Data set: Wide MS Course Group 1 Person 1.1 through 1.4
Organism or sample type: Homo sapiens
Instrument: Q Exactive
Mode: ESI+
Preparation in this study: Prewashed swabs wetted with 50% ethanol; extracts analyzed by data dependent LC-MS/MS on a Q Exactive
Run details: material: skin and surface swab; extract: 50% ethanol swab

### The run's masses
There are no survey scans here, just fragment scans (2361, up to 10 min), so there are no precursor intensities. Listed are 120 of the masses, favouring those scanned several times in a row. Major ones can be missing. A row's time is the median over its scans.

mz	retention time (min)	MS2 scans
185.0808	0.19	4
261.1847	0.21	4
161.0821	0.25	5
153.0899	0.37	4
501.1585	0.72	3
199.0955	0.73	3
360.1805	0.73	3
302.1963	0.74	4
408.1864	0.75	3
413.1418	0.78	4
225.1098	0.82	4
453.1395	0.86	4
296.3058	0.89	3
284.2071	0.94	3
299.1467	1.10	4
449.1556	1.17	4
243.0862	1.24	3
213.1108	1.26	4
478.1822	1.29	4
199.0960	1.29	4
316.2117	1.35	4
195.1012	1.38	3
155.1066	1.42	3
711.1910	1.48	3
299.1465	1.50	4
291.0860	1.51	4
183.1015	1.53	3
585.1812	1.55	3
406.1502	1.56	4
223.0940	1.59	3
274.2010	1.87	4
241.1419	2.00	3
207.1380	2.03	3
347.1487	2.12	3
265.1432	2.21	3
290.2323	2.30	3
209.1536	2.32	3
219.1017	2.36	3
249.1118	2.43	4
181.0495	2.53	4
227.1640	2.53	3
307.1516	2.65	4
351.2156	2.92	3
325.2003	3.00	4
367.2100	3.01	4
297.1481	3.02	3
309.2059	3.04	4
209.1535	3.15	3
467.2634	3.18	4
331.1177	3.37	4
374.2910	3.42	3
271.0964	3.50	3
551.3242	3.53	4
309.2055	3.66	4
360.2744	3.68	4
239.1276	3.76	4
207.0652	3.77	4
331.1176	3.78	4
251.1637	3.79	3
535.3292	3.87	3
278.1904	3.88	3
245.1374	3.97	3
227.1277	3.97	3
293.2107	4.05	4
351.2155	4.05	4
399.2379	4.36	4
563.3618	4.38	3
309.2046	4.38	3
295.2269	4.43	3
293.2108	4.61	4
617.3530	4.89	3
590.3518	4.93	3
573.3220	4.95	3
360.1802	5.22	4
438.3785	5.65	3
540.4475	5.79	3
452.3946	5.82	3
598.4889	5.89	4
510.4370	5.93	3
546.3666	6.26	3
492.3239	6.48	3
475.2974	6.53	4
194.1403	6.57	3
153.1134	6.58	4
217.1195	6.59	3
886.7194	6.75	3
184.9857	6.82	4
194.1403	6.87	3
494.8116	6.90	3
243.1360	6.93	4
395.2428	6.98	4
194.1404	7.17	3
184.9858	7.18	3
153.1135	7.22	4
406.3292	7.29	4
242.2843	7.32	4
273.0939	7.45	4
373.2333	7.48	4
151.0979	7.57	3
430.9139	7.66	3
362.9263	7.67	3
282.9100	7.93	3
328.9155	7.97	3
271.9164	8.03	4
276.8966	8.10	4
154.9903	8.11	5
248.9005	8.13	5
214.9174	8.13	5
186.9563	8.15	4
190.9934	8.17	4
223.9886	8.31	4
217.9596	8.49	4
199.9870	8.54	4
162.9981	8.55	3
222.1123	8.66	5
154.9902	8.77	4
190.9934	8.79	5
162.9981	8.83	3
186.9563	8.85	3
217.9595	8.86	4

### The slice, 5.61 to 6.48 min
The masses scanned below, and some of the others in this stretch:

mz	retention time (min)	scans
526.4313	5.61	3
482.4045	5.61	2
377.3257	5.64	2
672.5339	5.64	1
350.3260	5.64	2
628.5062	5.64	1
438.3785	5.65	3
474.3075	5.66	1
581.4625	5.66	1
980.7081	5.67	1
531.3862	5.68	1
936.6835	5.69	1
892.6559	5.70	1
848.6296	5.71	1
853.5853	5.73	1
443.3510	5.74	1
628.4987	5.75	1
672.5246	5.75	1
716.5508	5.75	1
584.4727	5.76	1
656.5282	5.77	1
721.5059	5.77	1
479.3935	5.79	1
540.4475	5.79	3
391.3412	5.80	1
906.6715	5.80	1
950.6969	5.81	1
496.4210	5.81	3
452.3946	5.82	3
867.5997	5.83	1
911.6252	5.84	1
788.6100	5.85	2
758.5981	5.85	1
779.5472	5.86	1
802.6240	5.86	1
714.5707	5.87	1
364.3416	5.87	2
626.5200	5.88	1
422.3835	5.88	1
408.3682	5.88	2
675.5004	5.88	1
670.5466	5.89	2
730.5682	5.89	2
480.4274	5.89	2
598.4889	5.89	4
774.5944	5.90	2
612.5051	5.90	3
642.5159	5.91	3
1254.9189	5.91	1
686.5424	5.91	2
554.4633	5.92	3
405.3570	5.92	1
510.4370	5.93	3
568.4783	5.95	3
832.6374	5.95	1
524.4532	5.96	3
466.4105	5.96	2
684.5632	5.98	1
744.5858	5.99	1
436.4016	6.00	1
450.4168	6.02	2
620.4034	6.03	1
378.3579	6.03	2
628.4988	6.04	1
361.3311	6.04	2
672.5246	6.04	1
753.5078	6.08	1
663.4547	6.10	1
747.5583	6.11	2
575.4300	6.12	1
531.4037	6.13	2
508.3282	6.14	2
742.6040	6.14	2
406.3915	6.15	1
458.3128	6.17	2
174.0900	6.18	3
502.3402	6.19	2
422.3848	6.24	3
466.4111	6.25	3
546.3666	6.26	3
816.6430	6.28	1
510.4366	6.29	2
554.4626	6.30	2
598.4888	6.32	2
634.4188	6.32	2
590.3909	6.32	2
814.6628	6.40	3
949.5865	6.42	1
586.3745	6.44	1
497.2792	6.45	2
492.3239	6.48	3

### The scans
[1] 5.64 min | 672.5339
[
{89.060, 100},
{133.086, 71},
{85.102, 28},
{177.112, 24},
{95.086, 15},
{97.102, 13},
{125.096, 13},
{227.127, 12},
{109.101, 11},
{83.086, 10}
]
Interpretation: Small ions: 133.086 C6H13O3+, 109.101 C8H13+, 97.102 C7H13+, 95.086 C7H11+, 89.060 C4H9O2+, 85.102 C6H13+, 83.086 C6H11+. Often a marker: 133.086 (polyethylene glycol unit), 89.060 (polyethylene glycol unit); isomers are possible. No confident formula. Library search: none.

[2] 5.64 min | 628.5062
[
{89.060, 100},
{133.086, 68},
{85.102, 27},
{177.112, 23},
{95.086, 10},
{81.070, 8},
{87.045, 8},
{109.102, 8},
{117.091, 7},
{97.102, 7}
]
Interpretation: Small ions: 133.086 C6H13O3+, 117.091 C6H13O2+, 109.102 C8H13+, 97.102 C7H13+, 95.086 C7H11+, 89.060 C4H9O2+, 87.045 C4H7O2+, 85.102 C6H13+, 81.070 C6H9+. Often a marker: 133.086 (polyethylene glycol unit), 89.060 (polyethylene glycol unit); isomers are possible. No confident formula. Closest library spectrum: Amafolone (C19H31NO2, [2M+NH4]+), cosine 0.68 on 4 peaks; too weak to name it.

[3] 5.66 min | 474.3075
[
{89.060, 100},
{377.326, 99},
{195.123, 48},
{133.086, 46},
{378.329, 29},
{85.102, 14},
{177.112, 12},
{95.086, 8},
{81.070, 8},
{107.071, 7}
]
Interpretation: Tentatively CCCCCCCCCCCCCOCCOCCOCCOCCOS(=O)(=O)O or a related isomer (C21H44O8S, [M+NH4]+).
Peaks: m/z 81.070 C6H9+; m/z 85.102 C6H13+; m/z 89.060 C4H9O2+; m/z 95.086 C7H11+; m/z 107.071 C4H11O3+; m/z 133.086 C6H13O3+; m/z 177.112 C8H17O4+; m/z 195.123 C8H19O5+; m/z 377.326 C21H45O5+ loss of H3NO3S

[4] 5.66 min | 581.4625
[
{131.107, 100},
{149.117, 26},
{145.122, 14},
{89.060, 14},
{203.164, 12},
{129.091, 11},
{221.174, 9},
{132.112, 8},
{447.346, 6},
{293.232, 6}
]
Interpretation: Formula candidates: C31H65O9+ 0.63. If right, neutral C31H64O9, [M+H]+. If C31H65O9+: fragment formulas: 293.232 C15H33O5+, 221.174 C11H25O4+, 203.164 C11H23O3+, 149.117 C7H17O3+, 145.122 C8H17O2+, 131.107 C7H15O2+, 129.091 C7H13O2+. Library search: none.

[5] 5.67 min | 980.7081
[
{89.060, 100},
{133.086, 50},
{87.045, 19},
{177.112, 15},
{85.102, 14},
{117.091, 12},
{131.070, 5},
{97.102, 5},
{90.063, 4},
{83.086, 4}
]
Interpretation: Tentatively CCCCCCCCCCCCCCOCCOCCOCCOCCOCCOCCOCCOCCOCCOCCOCCOCCOCCOCCOCCOCCOCCO or a related isomer (C48H98O18, [M+NH4]+).
Peaks: m/z 83.086 C6H11+; m/z 85.102 C6H13+; m/z 87.045 C4H7O2+; m/z 89.060 C4H9O2+; m/z 97.102 C7H13+; m/z 117.091 C6H13O2+; m/z 131.070 C6H11O3+; m/z 133.086 C6H13O3+; m/z 177.112 C8H17O4+
Chance of each structure for C48H98O18 [M+NH4]+: 30% CCCCCCCCCCCCCCOCCOCCOCCOCCOCCOCCOCCOCCOCCOCCOCCOCCOCCOCCOCCOCCOCCO; 70% something else

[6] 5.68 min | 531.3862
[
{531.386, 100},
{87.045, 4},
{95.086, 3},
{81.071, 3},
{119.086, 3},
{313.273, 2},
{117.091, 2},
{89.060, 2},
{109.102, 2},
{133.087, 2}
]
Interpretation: C27H56NaO8+; most likely C27H56O8 as [M+Na]+. No structure assigned. This ion alone may not settle the call.
Peaks: m/z 81.071 C6H9+; m/z 87.045 C4H7O2+; m/z 95.086 C7H11+; m/z 109.102 C8H13+; m/z 117.091 C6H13O2+; m/z 119.086 C9H11+; m/z 313.273 C19H37O3+; m/z 531.386 precursor

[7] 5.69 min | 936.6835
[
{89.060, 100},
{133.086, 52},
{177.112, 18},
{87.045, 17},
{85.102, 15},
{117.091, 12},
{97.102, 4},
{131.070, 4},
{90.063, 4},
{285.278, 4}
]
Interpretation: Tentatively CCCCCCCCCCCCCCOCCOCCOCCOCCOCCOCCOCCOCCOCCOCCOCCOCCOCCOCCOCCOCCO or a related isomer (C46H94O17, [M+NH4]+).
Peaks: m/z 85.102 C6H13+; m/z 87.045 C4H7O2+; m/z 89.060 C4H9O2+; m/z 97.102 C7H13+; m/z 117.091 C6H13O2+; m/z 131.070 C6H11O3+; m/z 133.086 C6H13O3+; m/z 177.112 C8H17O4+
Chance of each structure for C46H94O17 [M+NH4]+: 41% CCCCCCCCCCCCCCOCCOCCOCCOCCOCCOCCOCCOCCOCCOCCOCCOCCOCCOCCOCCOCCO; 59% something else

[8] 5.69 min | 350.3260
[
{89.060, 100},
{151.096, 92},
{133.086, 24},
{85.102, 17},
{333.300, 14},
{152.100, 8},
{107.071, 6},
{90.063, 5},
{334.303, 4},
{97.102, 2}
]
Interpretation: Tentatively 2-[2-(2-tridecoxyethoxy)ethoxy]ethanol, CCCCCCCCCCCCCOCCOCCOCCO or a related isomer (C19H40O4, [M+NH4]+). Likely class: Organooxygen compounds.
Peaks: m/z 85.102 C6H13+; m/z 107.071 C4H11O3+; m/z 151.096 C6H15O4+; m/z 333.300 C19H41O4+ loss of NH3

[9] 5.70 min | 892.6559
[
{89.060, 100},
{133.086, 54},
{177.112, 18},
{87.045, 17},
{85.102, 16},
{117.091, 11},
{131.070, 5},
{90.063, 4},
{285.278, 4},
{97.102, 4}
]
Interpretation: Tentatively CCCCCCCCCCCCCCOCCOCCOCCOCCOCCOCCOCCOCCOCCOCCOCCOCCOCCOCCOCCO or a related isomer (C44H90O16, [M+NH4]+).
Peaks: m/z 85.102 C6H13+; m/z 87.045 C4H7O2+; m/z 89.060 C4H9O2+; m/z 97.102 C7H13+; m/z 117.091 C6H13O2+; m/z 131.070 C6H11O3+; m/z 133.086 C6H13O3+; m/z 177.112 C8H17O4+; m/z 285.278 C18H37O2+
Chance of each structure for C44H90O16 [M+NH4]+: 33% CCCCCCCCCCCCCCOCCOCCOCCOCCOCCOCCOCCOCCOCCOCCOCCOCCOCCOCCOCCO; 67% something else

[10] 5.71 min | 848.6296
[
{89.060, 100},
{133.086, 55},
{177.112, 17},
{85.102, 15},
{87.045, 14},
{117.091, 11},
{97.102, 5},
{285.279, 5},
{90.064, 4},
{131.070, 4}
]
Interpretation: C42H90NO15+; most likely C42H86O15 as [M+NH4]+. No structure assigned.
Peaks: m/z 85.102 C6H13+; m/z 87.045 C4H7O2+; m/z 89.060 C4H9O2+; m/z 97.102 C7H13+; m/z 117.091 C6H13O2+; m/z 131.070 C6H11O3+; m/z 133.086 C6H13O3+; m/z 177.112 C8H17O4+; m/z 285.279 C18H37O2+
Chance of each structure for C42H86O15 [M+NH4]+: 47% CCCCCCCCCCCCCCOCCOCCOCCOCCOCCOCCOCCOCCOCCOCCOCCOCCOCCOCCO; 53% something else

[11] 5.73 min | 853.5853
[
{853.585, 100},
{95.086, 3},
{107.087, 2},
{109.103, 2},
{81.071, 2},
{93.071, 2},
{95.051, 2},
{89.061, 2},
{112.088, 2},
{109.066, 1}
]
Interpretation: Comes out with scan 10, and together they fit one molecule, C42H86O15, as [M+NH4]+ there and [M+Na]+ here. The ion is then C42H86NaO15+.

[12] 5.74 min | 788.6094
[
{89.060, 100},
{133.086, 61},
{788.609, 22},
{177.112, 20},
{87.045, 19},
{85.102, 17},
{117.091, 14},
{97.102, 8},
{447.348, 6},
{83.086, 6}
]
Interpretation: Tentatively CCCCCCCCCCCCCCCCOCCOCCOCCOCCOCCOCCOCCOCCOCCOCCOCCOCCO or a related isomer (C40H82O13, [M+NH4]+).
Peaks: m/z 83.086 C6H11+; m/z 85.102 C6H13+; m/z 87.045 C4H7O2+; m/z 89.060 C4H9O2+; m/z 97.102 C7H13+; m/z 117.091 C6H13O2+; m/z 133.086 C6H13O3+; m/z 177.112 C8H17O4+; m/z 788.609 precursor
Chance of each structure for C40H82O13 [M+NH4]+: 38% CCCCCCCCCCCCCCCCOCCOCCOCCOCCOCCOCCOCCOCCOCCOCCOCCOCCO; 5% CCCCCCCCC(CCCCCC)COCCOCCOCCOCCOCCOCCOCCOCCOCCOCCOCCOCCO; 4% CCCCCCCCCCCCC(CC)COCCOCCOCCOCCOCCOCCOCCOCCOCCOCCOCCOCCO; 53% something else

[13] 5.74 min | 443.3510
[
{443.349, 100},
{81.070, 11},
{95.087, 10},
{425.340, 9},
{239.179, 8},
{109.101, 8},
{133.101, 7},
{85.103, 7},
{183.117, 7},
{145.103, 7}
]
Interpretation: Precursor loses H2O to 425.340. Small ions: 133.101 C10H13+, 109.101 C8H13+, 81.070 C6H9+. No confident formula. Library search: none.

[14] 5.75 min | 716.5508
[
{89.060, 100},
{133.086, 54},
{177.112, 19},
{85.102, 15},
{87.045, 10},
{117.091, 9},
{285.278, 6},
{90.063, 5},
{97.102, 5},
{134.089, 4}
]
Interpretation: Tentatively CCCCCCCCCCCCCCOCCOCCOCCOCCOCCOCCOCCOCCOCCOCCOCCO or a related isomer (C36H74O12, [M+NH4]+).
Peaks: m/z 85.102 C6H13+; m/z 87.045 C4H7O2+; m/z 89.060 C4H9O2+; m/z 97.102 C7H13+; m/z 117.091 C6H13O2+; m/z 133.086 C6H13O3+; m/z 177.112 C8H17O4+; m/z 285.278 C18H37O2+

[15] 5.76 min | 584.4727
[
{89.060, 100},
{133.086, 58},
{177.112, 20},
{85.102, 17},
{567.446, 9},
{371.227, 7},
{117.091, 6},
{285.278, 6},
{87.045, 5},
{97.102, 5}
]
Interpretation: Tentatively CCCCCCCCCCCCCCOCCOCCOCCOCCOCCOCCOCCOCCO or a related isomer (C30H62O9, [M+NH4]+). Likely class: Organooxygen compounds.
Peaks: m/z 85.102 C6H13+; m/z 87.045 C4H7O2+; m/z 89.060 C4H9O2+; m/z 97.102 C7H13+; m/z 117.091 C6H13O2+; m/z 133.086 C6H13O3+; m/z 177.112 C8H17O4+; m/z 285.278 C18H37O2+; m/z 371.227 C16H35O9+; m/z 567.446 C30H63O9+ loss of NH3

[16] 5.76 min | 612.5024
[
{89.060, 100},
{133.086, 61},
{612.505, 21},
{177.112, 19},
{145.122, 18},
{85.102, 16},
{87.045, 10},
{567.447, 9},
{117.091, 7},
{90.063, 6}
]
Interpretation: C32H70NO9+; most likely C32H66O9 as [M+NH4]+. No structure assigned. Likely class: Organooxygen compounds.
Peaks: m/z 85.102 C6H13+; m/z 87.045 C4H7O2+; m/z 117.091 C6H13O2+; m/z 145.122 C8H17O2+; m/z 567.447 C30H63O9+ loss of C2H7N; m/z 612.505 precursor
Chance of each structure for C32H66O9 [M+NH4]+: 52% CCCCCCCCCCCCCCCCOCCOCCOCCOCCOCCOCCOCCOCCO; 48% something else

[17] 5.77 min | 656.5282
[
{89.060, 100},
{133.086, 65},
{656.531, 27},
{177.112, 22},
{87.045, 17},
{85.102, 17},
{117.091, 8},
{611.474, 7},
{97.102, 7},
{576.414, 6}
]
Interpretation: Tentatively CCCCCCCCCCCCCCCCOCCOCCOCCOCCOCCOCCOCCOCCOCCO or a related isomer (C34H70O10, [M+NH4]+). Likely class: Organooxygen compounds.
Peaks: m/z 85.102 C6H13+; m/z 87.045 C4H7O2+; m/z 97.102 C7H13+; m/z 117.091 C6H13O2+; m/z 611.474 C32H67O10+ loss of C2H7N; m/z 656.531 precursor
Chance of each structure for C34H70O10 [M+NH4]+: 43% CCCCCCCCCCCCCCCCOCCOCCOCCOCCOCCOCCOCCOCCOCCO; 57% something else

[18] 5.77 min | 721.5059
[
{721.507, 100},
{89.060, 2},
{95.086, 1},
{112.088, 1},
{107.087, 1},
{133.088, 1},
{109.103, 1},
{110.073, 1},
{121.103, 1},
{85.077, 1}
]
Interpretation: Elutes with scan 14, and the two masses fit one molecule, C36H74O12, as [M+NH4]+ there and [M+Na]+ here. That would make the ion C36H74NaO12+.

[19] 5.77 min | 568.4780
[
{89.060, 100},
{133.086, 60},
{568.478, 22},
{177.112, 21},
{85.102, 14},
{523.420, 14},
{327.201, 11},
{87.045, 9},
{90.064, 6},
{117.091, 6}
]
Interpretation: C30H66NO8+; most likely C30H62O8 as [M+NH4]+. No structure assigned.
Peaks: m/z 85.102 C6H13+; m/z 87.045 C4H7O2+; m/z 117.091 C6H13O2+; m/z 327.201 C14H31O8+; m/z 523.420 C28H59O8+ loss of C2H7N; m/z 568.478 precursor
Chance of each structure for C30H62O8 [M+NH4]+: 60% CCCCCCCCCCCCCCCCOCCOCCOCCOCCOCCOCCOCCO; 40% something else

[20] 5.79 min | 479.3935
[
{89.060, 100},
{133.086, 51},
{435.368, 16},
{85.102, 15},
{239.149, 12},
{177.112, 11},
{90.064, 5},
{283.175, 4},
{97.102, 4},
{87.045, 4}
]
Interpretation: Tentatively 3,6,9,12,15,18-Hexaoxadotriacontan-1-ol, CCCCCCCCCCCCCCOCCOCCOCCOCCOCCOCCO or a related isomer (C26H54O7, [M+H]+).
Peaks: m/z 85.102 C6H13+; m/z 239.149 C10H23O6+; m/z 283.175 C12H27O7+; m/z 435.368 C24H51O6+ loss of C2H4O

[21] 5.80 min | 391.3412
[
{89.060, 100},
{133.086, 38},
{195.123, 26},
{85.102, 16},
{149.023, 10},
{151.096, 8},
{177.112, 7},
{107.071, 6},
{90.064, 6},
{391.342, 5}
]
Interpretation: The ion is C22H47O5+. Likely class: Organooxygen compounds.
Peaks: m/z 85.102 C6H13+; m/z 107.071 C4H11O3+; m/z 151.096 C6H15O4+; m/z 195.123 C8H19O5+; m/z 391.342 precursor

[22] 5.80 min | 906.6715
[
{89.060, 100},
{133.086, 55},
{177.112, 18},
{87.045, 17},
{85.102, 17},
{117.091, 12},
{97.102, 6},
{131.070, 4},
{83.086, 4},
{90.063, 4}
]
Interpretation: C45H96NO16+; most likely C45H92O16 as [M+NH4]+. No structure assigned.
Peaks: m/z 83.086 C6H11+; m/z 85.102 C6H13+; m/z 87.045 C4H7O2+; m/z 89.060 C4H9O2+; m/z 97.102 C7H13+; m/z 117.091 C6H13O2+; m/z 131.070 C6H11O3+; m/z 133.086 C6H13O3+; m/z 177.112 C8H17O4+
Chance of each structure for C45H92O16 [M+NH4]+: 22% CCCCCCCCCCCCCCCOCCOCCOCCOCCOCCOCCOCCOCCOCCOCCOCCOCCOCCOCCOCCO; 78% something else

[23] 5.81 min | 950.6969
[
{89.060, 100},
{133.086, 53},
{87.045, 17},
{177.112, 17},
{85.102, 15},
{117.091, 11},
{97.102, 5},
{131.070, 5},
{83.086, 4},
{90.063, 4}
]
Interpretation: C47H100NO17+; most likely C47H96O17 as [M+NH4]+. No structure assigned. Likely class: Organooxygen compounds.
Peaks: m/z 83.086 C6H11+; m/z 85.102 C6H13+; m/z 87.045 C4H7O2+; m/z 89.060 C4H9O2+; m/z 97.102 C7H13+; m/z 117.091 C6H13O2+; m/z 131.070 C6H11O3+; m/z 133.086 C6H13O3+; m/z 177.112 C8H17O4+
Chance of each structure for C47H96O17 [M+NH4]+: 29% CCCCCCCCCCCCCCCOCCOCCOCCOCCOCCOCCOCCOCCOCCOCCOCCOCCOCCOCCOCCOCCO; 71% something else

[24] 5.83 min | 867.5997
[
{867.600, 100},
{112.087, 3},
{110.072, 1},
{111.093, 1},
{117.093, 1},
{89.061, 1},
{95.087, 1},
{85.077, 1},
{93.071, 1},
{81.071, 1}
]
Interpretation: The ion is C43H88NaO15+. This ion alone may not settle the call.

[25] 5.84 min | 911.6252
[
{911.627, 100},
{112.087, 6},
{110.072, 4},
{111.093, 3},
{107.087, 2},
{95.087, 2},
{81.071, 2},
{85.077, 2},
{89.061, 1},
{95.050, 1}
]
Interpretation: Comes out with scan 22, and together they fit one molecule, C45H92O16, as [M+NH4]+ there and [M+Na]+ here. That would make the ion C45H92NaO16+.

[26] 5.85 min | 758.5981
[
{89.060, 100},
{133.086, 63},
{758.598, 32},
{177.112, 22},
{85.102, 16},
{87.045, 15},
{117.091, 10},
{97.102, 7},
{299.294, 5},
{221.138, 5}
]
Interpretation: C39H84NO12+; most likely C39H80O12 as [M+NH4]+. No structure assigned.
Peaks: m/z 85.102 C6H13+; m/z 87.045 C4H7O2+; m/z 89.060 C4H9O2+; m/z 97.102 C7H13+; m/z 117.091 C6H13O2+; m/z 133.086 C6H13O3+; m/z 177.112 C8H17O4+; m/z 221.138 C10H21O5+; m/z 299.294 C19H39O2+; m/z 758.598 precursor
Chance of each structure for C39H80O12 [M+NH4]+: 8% CCCCCCCCCCCCOCC(C)OCC(C)OCC(C)OCC(C)OCC(C)OCCOCCOCCOCCOCCOCCO; 4% CCCCCCCCCCCCCCCCCOCCOCCOCCOCCOCCOCCOCCOCCOCCOCCOCCO; 88% something else

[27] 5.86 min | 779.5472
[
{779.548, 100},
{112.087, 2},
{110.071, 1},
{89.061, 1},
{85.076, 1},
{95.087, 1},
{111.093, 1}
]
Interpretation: The ion is C39H80NaO13+. This ion alone may not settle the call.

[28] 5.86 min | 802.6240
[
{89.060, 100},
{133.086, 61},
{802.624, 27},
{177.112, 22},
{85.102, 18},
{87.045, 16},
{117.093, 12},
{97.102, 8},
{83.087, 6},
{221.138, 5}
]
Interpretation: Tentatively CCCCCCCCCCCCCCCCCOCCOCCOCCOCCOCCOCCOCCOCCOCCOCCOCCOCCO or a related isomer (C41H84O13, [M+NH4]+).
Peaks: m/z 85.102 C6H13+; m/z 87.045 C4H7O2+; m/z 89.060 C4H9O2+; m/z 97.102 C7H13+; m/z 133.086 C6H13O3+; m/z 177.112 C8H17O4+; m/z 221.138 C10H21O5+; m/z 802.624 precursor

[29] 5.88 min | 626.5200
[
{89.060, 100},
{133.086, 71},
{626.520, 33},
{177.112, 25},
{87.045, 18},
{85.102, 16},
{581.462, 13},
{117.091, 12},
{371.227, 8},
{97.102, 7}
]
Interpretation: C33H72NO9+; most likely C33H68O9 as [M+NH4]+. No structure assigned.
Peaks: m/z 85.102 C6H13+; m/z 87.045 C4H7O2+; m/z 97.102 C7H13+; m/z 117.091 C6H13O2+; m/z 371.227 C16H35O9+; m/z 581.462 C31H65O9+ loss of C2H7N; m/z 626.520 precursor
Chance of each structure for C33H68O9 [M+NH4]+: 44% CCCCCCCCCCCCCCCCCOCCOCCOCCOCCOCCOCCOCCOCCO; 3% CCCCCCCCCCCCCCCOCCOCCOCCOCCOCCOCCOCCOCCOCC; 53% something else

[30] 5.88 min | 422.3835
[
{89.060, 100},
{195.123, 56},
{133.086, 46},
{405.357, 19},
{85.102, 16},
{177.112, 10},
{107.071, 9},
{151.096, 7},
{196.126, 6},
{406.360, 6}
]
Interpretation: Tentatively 2-[2-[2-(2-pentadecoxyethoxy)ethoxy]ethoxy]ethanol, CCCCCCCCCCCCCCCOCCOCCOCCOCCO or a related isomer (C23H48O5, [M+NH4]+).
Peaks: m/z 85.102 C6H13+; m/z 107.071 C4H11O3+; m/z 151.096 C6H15O4+; m/z 195.123 C8H19O5+; m/z 405.357 C23H49O5+ loss of NH3

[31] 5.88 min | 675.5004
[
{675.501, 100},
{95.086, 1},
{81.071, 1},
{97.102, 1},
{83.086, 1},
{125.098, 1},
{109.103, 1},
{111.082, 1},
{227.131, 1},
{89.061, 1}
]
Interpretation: The ion is C35H72NaO10+. This ion alone may not settle the call.

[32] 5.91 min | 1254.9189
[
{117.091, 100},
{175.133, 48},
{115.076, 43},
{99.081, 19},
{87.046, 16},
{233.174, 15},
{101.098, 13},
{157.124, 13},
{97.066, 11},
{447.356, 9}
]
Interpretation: [M+NH4]+ of C63H128O22, probably CC(O)COC(C)COC(C)COC(C)COC(C)COC(C)COC(C)COC(C)COC(C)COC(C)COC(C)COC(C)COC(C)COC(C)COC(C)COC(C)COC(C)COC(C)COC(C)COC(C)COC(C)CO.
Peaks: m/z 99.081 C6H11O+; m/z 115.076 C6H11O2+; m/z 117.091 C6H13O2+; m/z 175.133 C9H19O3+; m/z 233.174 C12H25O4+
Chance of each structure for C63H128O22 [M+NH4]+: 76% CC(O)COC(C)COC(C)COC(C)COC(C)COC(C)COC(C)COC(C)COC(C)COC(C)COC(C)COC(C)COC(C)COC(C)COC(C)COC(C)COC(C)COC(C)COC(C)COC(C)COC(C)CO; 24% something else

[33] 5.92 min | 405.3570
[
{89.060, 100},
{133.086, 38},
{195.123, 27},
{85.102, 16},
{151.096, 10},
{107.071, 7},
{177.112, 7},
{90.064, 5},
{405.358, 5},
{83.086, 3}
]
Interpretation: Elutes with scan 30, and the two masses fit one molecule, C23H48O5, as [M+NH4]+ there and [M+H]+ here. That would make the ion C23H49O5+.
Peaks: m/z 85.102 C6H13+; m/z 107.071 C4H11O3+; m/z 151.096 C6H15O4+; m/z 195.123 C8H19O5+; m/z 405.358 precursor

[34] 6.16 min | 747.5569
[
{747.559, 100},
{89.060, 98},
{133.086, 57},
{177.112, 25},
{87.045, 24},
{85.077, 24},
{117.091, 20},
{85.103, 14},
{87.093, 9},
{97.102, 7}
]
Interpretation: Small ions: 133.086 C6H13O3+, 117.091 C6H13O2+, 89.060 C4H9O2+, 87.045 C4H7O2+, 85.077 C4H9N2+. Often a marker: 133.086 (polyethylene glycol unit), 89.060 (polyethylene glycol unit); isomers are possible. No confident formula. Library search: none.

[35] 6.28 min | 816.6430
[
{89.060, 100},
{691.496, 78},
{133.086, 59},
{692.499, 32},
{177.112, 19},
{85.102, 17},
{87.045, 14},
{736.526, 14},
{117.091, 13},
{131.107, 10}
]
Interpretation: C42H90NO13+; most likely C42H86O13 as [M+NH4]+. No structure assigned.
Peaks: m/z 85.102 C6H13+; m/z 87.045 C4H7O2+; m/z 89.060 C4H9O2+; m/z 117.091 C6H13O2+; m/z 131.107 C7H15O2+; m/z 133.086 C6H13O3+; m/z 177.112 C8H17O4+

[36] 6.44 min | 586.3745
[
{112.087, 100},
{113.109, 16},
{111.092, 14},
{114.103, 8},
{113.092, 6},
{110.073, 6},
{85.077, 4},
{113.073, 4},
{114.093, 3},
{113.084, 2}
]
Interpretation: Small ions: 112.087 C5H10N3+, 111.092 C6H11N2+. No confident formula. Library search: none.

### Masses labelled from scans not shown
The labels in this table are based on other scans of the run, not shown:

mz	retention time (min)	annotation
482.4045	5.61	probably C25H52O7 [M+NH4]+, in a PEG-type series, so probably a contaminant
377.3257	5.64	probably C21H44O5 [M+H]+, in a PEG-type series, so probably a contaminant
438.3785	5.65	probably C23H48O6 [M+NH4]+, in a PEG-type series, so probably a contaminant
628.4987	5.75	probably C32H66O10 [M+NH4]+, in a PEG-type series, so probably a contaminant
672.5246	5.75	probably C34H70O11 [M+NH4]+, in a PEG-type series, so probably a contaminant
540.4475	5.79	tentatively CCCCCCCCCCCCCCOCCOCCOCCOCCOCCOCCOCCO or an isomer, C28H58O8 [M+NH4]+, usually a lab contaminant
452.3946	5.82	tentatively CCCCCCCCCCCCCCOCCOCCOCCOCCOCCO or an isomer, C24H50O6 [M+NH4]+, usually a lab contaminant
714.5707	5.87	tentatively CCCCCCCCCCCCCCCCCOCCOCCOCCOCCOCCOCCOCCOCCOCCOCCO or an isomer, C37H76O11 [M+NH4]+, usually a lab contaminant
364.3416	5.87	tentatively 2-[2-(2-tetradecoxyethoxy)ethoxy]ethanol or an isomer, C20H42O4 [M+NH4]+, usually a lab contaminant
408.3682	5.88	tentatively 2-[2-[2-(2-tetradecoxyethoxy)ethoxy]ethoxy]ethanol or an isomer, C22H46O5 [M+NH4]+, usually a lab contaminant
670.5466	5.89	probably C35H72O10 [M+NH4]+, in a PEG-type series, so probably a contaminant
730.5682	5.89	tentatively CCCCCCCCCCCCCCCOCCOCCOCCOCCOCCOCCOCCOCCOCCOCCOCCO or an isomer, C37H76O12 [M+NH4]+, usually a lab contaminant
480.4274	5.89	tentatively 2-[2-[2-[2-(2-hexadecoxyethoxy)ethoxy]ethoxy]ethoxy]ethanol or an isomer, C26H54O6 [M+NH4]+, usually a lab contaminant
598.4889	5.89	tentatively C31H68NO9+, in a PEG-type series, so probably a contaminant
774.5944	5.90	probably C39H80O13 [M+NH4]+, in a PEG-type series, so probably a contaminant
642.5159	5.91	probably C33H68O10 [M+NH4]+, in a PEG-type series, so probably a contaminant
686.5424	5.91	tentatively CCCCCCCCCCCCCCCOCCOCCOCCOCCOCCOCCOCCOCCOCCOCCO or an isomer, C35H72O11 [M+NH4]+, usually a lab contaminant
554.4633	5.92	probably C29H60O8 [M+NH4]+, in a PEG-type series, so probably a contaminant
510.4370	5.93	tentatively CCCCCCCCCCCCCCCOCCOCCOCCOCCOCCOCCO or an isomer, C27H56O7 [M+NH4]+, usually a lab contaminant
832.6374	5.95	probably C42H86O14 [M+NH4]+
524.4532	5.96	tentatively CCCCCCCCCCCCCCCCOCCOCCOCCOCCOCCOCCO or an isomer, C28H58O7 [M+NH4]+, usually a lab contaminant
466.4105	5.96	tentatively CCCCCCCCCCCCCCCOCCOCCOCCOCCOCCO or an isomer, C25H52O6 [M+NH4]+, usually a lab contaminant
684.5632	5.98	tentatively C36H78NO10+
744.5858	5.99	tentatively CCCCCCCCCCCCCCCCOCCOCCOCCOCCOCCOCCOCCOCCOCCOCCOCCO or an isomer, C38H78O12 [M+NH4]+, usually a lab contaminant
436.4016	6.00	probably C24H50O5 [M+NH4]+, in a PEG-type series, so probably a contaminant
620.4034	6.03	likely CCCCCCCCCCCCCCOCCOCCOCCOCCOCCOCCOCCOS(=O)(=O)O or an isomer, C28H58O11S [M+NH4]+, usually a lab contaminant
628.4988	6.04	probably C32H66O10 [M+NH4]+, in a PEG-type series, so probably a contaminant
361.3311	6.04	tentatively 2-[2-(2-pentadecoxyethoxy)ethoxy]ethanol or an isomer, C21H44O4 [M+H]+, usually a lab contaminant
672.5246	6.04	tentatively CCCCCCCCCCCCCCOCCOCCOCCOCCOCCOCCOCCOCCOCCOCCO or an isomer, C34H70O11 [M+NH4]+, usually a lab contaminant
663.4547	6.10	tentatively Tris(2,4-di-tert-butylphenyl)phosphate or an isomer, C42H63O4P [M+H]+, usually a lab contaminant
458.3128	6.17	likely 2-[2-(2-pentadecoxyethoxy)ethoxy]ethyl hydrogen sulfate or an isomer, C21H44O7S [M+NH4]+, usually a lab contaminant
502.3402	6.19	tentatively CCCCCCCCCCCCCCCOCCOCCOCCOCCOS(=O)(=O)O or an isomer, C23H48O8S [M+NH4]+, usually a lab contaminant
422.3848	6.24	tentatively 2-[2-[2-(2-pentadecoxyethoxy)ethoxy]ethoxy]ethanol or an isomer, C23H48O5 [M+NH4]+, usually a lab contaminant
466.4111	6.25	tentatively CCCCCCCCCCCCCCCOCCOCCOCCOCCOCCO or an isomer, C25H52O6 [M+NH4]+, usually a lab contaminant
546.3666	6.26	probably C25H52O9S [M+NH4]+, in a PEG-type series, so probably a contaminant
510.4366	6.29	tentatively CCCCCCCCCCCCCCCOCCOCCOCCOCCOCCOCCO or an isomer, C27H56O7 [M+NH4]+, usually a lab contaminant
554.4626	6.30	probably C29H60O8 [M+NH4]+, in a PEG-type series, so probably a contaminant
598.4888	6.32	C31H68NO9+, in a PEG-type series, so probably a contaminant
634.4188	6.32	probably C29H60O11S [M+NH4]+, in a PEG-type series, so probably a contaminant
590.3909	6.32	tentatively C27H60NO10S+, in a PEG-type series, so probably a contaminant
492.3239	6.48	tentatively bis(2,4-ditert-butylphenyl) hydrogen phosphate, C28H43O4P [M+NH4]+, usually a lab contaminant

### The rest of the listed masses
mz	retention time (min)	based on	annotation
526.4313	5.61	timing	probably [M+NH4]+ of the molecule that gives 531.3862 (C27H56O8)
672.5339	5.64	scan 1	unknown
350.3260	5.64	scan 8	tentatively 2-[2-(2-tridecoxyethoxy)ethoxy]ethanol or an isomer, C19H40O4 [M+NH4]+, usually a lab contaminant
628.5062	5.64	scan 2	unknown
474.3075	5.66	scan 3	tentatively CCCCCCCCCCCCCOCCOCCOCCOCCOS(=O)(=O)O or an isomer, C21H44O8S [M+NH4]+, usually a lab contaminant
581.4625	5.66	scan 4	unknown
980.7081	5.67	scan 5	tentatively CCCCCCCCCCCCCCOCCOCCOCCOCCOCCOCCOCCOCCOCCOCCOCCOCCOCCOCCOCCOCCOCCO or an isomer, C48H98O18 [M+NH4]+, usually a lab contaminant
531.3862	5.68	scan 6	probably C27H56O8 [M+Na]+
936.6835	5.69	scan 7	tentatively CCCCCCCCCCCCCCOCCOCCOCCOCCOCCOCCOCCOCCOCCOCCOCCOCCOCCOCCOCCOCCO or an isomer, C46H94O17 [M+NH4]+, usually a lab contaminant
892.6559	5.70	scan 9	tentatively CCCCCCCCCCCCCCOCCOCCOCCOCCOCCOCCOCCOCCOCCOCCOCCOCCOCCOCCOCCO or an isomer, C44H90O16 [M+NH4]+, usually a lab contaminant
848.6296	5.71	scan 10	probably C42H86O15 [M+NH4]+, in a PEG-type series, so probably a contaminant
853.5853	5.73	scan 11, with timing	probably [M+Na]+ of the molecule that gives 848.6296 (C42H86O15), in a PEG-type series, so probably a contaminant
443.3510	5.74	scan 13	unknown
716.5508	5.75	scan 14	tentatively CCCCCCCCCCCCCCOCCOCCOCCOCCOCCOCCOCCOCCOCCOCCOCCO or an isomer, C36H74O12 [M+NH4]+, usually a lab contaminant
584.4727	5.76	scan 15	tentatively CCCCCCCCCCCCCCOCCOCCOCCOCCOCCOCCOCCOCCO or an isomer, C30H62O9 [M+NH4]+, usually a lab contaminant
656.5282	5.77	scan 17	tentatively CCCCCCCCCCCCCCCCOCCOCCOCCOCCOCCOCCOCCOCCOCCO or an isomer, C34H70O10 [M+NH4]+, usually a lab contaminant
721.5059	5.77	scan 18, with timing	probably [M+Na]+ of the molecule that gives 716.5508 (C36H74O12), usually a lab contaminant
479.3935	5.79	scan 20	tentatively 3,6,9,12,15,18-Hexaoxadotriacontan-1-ol or an isomer, C26H54O7 [M+H]+, usually a lab contaminant
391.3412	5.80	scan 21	C22H47O5+
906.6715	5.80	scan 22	probably C45H92O16 [M+NH4]+, in a PEG-type series, so probably a contaminant
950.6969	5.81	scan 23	probably C47H96O17 [M+NH4]+, in a PEG-type series, so probably a contaminant
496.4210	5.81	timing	probably [M+NH4]+ of the molecule that gives 479.3935 (tentatively 3,6,9,12,15,18-Hexaoxadotriacontan-1-ol or an isomer), usually a lab contaminant
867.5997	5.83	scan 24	probably C43H88NaO15+
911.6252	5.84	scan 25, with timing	probably [M+Na]+ of the molecule that gives 906.6715 (C45H92O16), in a PEG-type series, so probably a contaminant
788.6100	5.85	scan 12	tentatively CCCCCCCCCCCCCCCCOCCOCCOCCOCCOCCOCCOCCOCCOCCOCCOCCOCCO or an isomer, C40H82O13 [M+NH4]+, usually a lab contaminant
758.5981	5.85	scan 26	probably C39H80O12 [M+NH4]+, in a PEG-type series, so probably a contaminant
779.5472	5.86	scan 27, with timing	probably [M+Na]+ of the molecule that gives 774.5944 (C39H80O13), in a PEG-type series, so probably a contaminant
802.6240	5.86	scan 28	tentatively CCCCCCCCCCCCCCCCCOCCOCCOCCOCCOCCOCCOCCOCCOCCOCCOCCOCCO or an isomer, C41H84O13 [M+NH4]+, usually a lab contaminant
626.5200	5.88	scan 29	probably C33H68O9 [M+NH4]+, in a PEG-type series, so probably a contaminant
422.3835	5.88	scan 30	tentatively 2-[2-[2-(2-pentadecoxyethoxy)ethoxy]ethoxy]ethanol or an isomer, C23H48O5 [M+NH4]+, usually a lab contaminant
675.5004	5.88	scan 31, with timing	probably [M+Na]+ of the molecule that gives 670.5466 (C35H72O10), in a PEG-type series, so probably a contaminant
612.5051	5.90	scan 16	probably C32H66O9 [M+NH4]+, in a PEG-type series, so probably a contaminant
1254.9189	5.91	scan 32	likely CC(O)COC(C)COC(C)COC(C)COC(C)COC(C)COC(C)COC(C)COC(C)COC(C)COC(C)COC(C)COC(C)COC(C)COC(C)COC(C)COC(C)COC(C)COC(C)COC(C)COC(C)CO, C63H128O22 [M+NH4]+, usually a lab contaminant
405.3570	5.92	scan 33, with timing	probably [M+H]+ of the molecule that gives 422.3835 (C23H48O5), usually a lab contaminant
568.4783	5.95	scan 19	probably C30H62O8 [M+NH4]+, in a PEG-type series, so probably a contaminant
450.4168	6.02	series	likely a PEG-type polymer or detergent, one of a series 44.026 Da apart in neutral mass
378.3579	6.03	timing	probably [M+NH4]+ of the molecule that gives 361.3311 (tentatively 2-[2-(2-pentadecoxyethoxy)ethoxy]ethanol or an isomer), usually a lab contaminant
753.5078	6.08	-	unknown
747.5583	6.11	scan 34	unknown
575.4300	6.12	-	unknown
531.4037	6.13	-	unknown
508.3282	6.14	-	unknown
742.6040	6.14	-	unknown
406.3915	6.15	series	likely a PEG-type polymer or detergent, one of a series 44.026 Da apart in neutral mass
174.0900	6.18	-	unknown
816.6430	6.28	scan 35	probably C42H86O13 [M+NH4]+
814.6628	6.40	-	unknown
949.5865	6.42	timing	probably [2M+H]+ of the molecule that gives 492.3239 (C28H43O4P), usually a lab contaminant
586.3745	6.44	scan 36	unknown
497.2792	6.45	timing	probably [M+Na]+ of the molecule that gives 492.3239 (C28H43O4P), usually a lab contaminant

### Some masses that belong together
- At 5.68 min, 2 masses probably come from one molecule, C27H56O8: 531.3862 [M+Na]+ and 526.4313 [M+NH4]+.
- At 5.71 min, 2 masses probably come from one molecule, C42H86O15, in a PEG-type series, so probably a contaminant: 848.6296 [M+NH4]+ and 853.5853 [M+Na]+.
- At 5.75 min, 2 masses probably come from one molecule, tentatively CCCCCCCCCCCCCCOCCOCCOCCOCCOCCOCCOCCOCCOCCOCCOCCO or an isomer (C36H74O12), usually a lab contaminant: 716.5508 [M+NH4]+ and 721.5059 [M+Na]+.
- At 5.79 min, 2 masses probably come from one molecule, tentatively 3,6,9,12,15,18-Hexaoxadotriacontan-1-ol or an isomer (C26H54O7), usually a lab contaminant: 479.3935 [M+H]+ and 496.4210 [M+NH4]+.
- At 5.80 min, 2 masses probably come from one molecule, C45H92O16, in a PEG-type series, so probably a contaminant: 906.6715 [M+NH4]+ and 911.6252 [M+Na]+.
- At 5.88 min, 2 masses probably come from one molecule, tentatively 2-[2-[2-(2-pentadecoxyethoxy)ethoxy]ethoxy]ethanol or an isomer (C23H48O5), usually a lab contaminant: 422.3835 [M+NH4]+ and 405.3570 [M+H]+.
- At 5.89 min, 2 masses probably come from one molecule, C35H72O10, in a PEG-type series, so probably a contaminant: 670.5466 [M+NH4]+ and 675.5004 [M+Na]+.
- At 5.90 min, 2 masses probably come from one molecule, C39H80O13, in a PEG-type series, so probably a contaminant: 774.5944 [M+NH4]+ and 779.5472 [M+Na]+.
- At 6.04 min, 2 masses probably come from one molecule, tentatively 2-[2-(2-pentadecoxyethoxy)ethoxy]ethanol or an isomer (C21H44O4), usually a lab contaminant: 361.3311 [M+H]+ and 378.3579 [M+NH4]+.
- At 6.48 min, 3 masses probably come from one molecule, tentatively bis(2,4-ditert-butylphenyl) hydrogen phosphate (C28H43O4P), usually a lab contaminant: 492.3239 [M+NH4]+, 497.2792 [M+Na]+ and 949.5865 [2M+H]+.